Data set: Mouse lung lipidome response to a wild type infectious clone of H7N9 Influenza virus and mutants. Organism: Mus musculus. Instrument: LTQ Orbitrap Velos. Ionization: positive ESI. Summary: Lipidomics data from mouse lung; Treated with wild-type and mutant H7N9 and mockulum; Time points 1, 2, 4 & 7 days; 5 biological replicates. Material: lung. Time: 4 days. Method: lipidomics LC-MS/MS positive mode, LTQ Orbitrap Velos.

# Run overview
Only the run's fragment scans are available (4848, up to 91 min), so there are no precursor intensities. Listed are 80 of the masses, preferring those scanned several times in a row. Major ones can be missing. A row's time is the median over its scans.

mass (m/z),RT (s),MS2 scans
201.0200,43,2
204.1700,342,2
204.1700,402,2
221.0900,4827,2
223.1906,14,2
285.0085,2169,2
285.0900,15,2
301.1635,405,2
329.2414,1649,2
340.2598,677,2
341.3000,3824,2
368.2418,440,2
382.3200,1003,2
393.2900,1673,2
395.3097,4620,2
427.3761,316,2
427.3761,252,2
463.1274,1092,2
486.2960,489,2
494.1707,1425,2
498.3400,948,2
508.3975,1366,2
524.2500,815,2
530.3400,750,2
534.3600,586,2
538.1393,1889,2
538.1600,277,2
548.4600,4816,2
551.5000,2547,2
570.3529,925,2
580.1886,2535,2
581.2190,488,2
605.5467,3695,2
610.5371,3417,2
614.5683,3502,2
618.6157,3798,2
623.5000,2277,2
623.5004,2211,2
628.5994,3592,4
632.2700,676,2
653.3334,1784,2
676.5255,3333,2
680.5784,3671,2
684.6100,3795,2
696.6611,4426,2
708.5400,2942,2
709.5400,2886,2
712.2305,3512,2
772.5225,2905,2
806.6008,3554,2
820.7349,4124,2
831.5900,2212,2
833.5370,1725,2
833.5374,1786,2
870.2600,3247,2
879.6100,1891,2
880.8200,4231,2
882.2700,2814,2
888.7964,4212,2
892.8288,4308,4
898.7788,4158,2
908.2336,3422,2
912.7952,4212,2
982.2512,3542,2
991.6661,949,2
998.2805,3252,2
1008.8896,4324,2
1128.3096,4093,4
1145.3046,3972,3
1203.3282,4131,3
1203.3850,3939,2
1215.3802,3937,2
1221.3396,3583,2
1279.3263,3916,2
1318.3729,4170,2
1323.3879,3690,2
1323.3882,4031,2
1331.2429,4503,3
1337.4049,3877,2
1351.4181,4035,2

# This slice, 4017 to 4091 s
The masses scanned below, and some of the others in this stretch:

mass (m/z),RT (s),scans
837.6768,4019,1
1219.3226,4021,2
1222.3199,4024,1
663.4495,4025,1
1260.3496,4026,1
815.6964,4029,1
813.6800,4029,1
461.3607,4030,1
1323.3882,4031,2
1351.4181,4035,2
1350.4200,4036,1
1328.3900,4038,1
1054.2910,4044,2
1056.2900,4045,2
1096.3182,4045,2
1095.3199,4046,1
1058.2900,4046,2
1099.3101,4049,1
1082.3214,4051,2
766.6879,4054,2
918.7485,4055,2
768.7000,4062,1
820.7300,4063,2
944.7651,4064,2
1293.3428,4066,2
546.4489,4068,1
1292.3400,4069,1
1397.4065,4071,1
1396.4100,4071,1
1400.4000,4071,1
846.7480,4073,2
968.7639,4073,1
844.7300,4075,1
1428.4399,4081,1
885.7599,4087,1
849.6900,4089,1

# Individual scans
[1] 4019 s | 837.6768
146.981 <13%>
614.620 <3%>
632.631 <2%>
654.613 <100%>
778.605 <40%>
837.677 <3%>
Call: Likely the lipid SM 42:1;O2 (C47H95N2O6P, [M+Na]+). Confidence 0.83.
Peak assignments:
m/z 837.677 C47H95N2NaO6P+ precursor
m/z 778.605 C44H86NNaO6P+ (loss of C3H9N)
m/z 146.981 C2H5NaO4P+

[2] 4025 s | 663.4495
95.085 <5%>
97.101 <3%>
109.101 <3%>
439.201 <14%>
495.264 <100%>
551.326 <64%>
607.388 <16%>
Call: Likely Tris(2,4-di-tert-butylphenyl)phosphate, CC(C)(C)c1ccc(OP(=O)(Oc2ccc(C(C)(C)C)cc2C(C)(C)C)Oc2ccc(C(C)(C)C)cc2C(C)(C)C)c(C(C)(C)C)c1 (C42H63O4P, [M+H]+). Confidence 0.80. Class: Organic phosphoric acids and derivatives.
Possible structures for C42H63O4P [M+H]+ (probability):
Tris(2,4-di-tert-butylphenyl)phosphate, CC(C)(C)c1ccc(OP(=O)(Oc2ccc(C(C)(C)C)cc2C(C)(C)C)Oc2ccc(C(C)(C)C)cc2C(C)(C)C)c(C(C)(C)C)c1 (0.80)
tris(3,5-ditert-butylphenyl) phosphate, CC(C)(C)c1cc(OP(=O)(Oc2cc(C(C)(C)C)cc(C(C)(C)C)c2)Oc2cc(C(C)(C)C)cc(C(C)(C)C)c2)cc(C(C)(C)C)c1 (0.04)
none of these (0.16)
Peak assignments:
m/z 607.388 C38H56O4P+ (loss of C4H8)
m/z 551.326 C34H48O4P+
m/z 495.264 C30H40O4P+
m/z 439.201 C26H32O4P+
m/z 95.085 C7H11+

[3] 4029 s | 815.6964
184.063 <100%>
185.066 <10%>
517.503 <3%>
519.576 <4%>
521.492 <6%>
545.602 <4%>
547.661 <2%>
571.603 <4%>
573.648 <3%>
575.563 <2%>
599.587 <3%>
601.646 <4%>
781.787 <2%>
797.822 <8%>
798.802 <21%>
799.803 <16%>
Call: A weak lead: SM 42:1;O2, C47H95N2O6P, [M+H]+. Confidence 0.52.
Peak assignments:
m/z 545.602 C39H77+

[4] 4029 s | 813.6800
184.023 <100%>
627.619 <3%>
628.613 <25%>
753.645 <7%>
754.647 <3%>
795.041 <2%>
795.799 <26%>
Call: Ion formula probably C47H94N2O6P+.

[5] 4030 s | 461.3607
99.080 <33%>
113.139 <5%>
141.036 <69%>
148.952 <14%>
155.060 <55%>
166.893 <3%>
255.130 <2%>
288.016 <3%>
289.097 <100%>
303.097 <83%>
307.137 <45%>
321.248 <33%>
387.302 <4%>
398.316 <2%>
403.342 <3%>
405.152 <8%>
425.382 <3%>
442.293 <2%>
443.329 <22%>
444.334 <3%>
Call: Ion formula probably C29H49O4+. A better scan would help confirm this. Some main peaks are unassigned, so the spectrum may be mixed.

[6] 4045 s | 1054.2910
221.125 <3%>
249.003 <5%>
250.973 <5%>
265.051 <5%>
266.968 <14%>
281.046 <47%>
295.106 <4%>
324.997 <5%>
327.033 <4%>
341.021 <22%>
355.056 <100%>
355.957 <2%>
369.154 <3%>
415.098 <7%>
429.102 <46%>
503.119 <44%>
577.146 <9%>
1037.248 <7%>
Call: Likely siloxane background ion. A better scan would help confirm this. Confidence 0.93.

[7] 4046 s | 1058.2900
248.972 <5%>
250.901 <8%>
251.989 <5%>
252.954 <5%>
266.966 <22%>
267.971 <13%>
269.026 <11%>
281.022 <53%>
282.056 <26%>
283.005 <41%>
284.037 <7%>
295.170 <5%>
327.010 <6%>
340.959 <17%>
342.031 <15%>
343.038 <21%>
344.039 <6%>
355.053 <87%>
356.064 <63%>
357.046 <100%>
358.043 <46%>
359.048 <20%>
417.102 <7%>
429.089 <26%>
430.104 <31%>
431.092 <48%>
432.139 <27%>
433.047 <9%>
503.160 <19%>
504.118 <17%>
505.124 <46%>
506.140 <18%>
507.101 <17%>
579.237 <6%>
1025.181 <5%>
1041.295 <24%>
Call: Likely siloxane background ion. A better scan would help confirm this. Confidence 0.93.

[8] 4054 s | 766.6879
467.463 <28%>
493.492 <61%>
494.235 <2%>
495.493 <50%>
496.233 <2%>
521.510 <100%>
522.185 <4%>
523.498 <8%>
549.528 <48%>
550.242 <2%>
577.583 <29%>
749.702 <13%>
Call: The ion is C47H92NO6+. A better scan would help confirm this.

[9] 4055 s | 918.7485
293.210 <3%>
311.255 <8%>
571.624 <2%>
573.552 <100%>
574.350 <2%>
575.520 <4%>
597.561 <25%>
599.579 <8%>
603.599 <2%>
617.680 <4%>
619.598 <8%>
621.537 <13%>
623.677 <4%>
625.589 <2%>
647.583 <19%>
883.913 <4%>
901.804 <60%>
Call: Ion formula probably C59H100NO6+.

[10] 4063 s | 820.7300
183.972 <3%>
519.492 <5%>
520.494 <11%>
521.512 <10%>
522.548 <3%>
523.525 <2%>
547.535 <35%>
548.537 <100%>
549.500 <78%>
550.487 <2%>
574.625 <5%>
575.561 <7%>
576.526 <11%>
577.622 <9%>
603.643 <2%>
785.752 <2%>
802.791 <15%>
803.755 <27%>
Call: Ion formula probably C51H98NO6+. A better scan would help confirm this.

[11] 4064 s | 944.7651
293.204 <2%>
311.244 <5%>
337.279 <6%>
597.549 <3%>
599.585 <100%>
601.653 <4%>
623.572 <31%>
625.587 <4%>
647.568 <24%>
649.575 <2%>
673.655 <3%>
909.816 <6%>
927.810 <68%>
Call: The ion is C61H102NO6+. Confidence 0.98. Class: Glycerolipids. A better scan would help confirm this.
Peak assignments:
m/z 623.572 C43H75O2+

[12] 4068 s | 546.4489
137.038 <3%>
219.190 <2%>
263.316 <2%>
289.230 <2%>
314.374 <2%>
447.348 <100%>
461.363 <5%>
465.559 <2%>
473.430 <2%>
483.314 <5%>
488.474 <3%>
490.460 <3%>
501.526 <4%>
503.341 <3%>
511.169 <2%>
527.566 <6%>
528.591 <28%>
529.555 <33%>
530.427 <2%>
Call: Ion formula probably C34H60NO4+.

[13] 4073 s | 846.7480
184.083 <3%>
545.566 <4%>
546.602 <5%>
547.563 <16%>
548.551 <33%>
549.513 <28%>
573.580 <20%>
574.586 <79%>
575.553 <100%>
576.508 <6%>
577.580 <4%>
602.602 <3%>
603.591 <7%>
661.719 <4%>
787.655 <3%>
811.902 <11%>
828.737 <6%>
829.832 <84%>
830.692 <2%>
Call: Ion formula probably C53H100NO6+. A better scan would help confirm this.

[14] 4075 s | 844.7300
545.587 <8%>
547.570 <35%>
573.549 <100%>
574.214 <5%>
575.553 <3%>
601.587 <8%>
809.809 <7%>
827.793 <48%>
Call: Ion formula probably C53H98NO6+. A better scan would help confirm this.

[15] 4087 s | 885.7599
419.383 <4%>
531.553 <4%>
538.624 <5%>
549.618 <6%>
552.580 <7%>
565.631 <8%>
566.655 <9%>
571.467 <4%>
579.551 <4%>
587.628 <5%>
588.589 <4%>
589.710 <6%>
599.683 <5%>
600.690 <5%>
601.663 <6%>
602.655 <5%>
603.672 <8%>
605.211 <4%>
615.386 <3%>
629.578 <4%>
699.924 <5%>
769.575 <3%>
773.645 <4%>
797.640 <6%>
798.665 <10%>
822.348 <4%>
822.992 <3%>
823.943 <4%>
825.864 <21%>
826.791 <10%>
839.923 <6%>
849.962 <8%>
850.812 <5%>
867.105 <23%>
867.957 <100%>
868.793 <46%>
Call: Ion formula probably C55H101N2O6+. Another ion of the same compound would help confirm this. Some main peaks are unassigned, so the spectrum may be mixed.

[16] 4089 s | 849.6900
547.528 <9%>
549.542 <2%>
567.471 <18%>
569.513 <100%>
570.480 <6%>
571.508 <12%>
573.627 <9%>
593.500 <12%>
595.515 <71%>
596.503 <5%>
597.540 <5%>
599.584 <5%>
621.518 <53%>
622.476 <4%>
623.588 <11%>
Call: Ion formula probably C53H94NaO6+.
Peak assignments:
m/z 621.518 C40H70NaO3+
m/z 571.508 C38H67O3+
m/z 569.513 C35H69O5+
m/z 567.471 C36H64NaO3+

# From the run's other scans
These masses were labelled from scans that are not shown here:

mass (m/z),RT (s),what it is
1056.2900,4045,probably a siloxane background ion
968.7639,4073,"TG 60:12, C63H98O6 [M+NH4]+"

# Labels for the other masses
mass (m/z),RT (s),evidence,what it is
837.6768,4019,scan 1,"likely SM 42:1;O2, C47H95N2O6P [M+Na]+"
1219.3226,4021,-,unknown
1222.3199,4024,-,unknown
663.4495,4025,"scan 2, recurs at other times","likely Tris(2,4-di-tert-butylphenyl)phosphate, C42H63O4P [M+H]+, usually a lab contaminant (perhaps background, or a peak's tail)"
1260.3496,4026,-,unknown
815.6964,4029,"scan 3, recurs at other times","tentatively SM 42:1;O2, C47H95N2O6P [M+H]+ (perhaps background, or a peak's tail)"
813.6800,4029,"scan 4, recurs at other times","tentatively C47H94N2O6P+ (perhaps background, or a peak's tail)"
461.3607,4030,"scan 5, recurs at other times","tentatively C29H49O4+ (the spectrum may be mixed) (perhaps background, or a peak's tail)"
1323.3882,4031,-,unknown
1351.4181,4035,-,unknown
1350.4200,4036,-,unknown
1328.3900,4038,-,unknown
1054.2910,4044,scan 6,probably a siloxane background ion
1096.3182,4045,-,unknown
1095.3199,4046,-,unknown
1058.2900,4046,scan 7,probably a siloxane background ion
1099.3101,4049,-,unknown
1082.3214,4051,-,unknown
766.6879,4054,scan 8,probably C47H92NO6+
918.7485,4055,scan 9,tentatively C59H100NO6+
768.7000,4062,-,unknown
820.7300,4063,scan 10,tentatively C51H98NO6+
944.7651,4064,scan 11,probably C61H102NO6+
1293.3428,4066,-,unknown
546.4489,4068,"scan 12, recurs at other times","tentatively C34H60NO4+ (perhaps background, or a peak's tail)"
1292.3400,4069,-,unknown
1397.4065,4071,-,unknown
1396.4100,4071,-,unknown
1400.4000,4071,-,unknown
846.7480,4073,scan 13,tentatively C53H100NO6+
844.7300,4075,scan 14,tentatively C53H98NO6+
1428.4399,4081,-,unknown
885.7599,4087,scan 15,tentatively C55H101N2O6+ (the spectrum may be mixed)
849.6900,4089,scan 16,tentatively C53H94NaO6+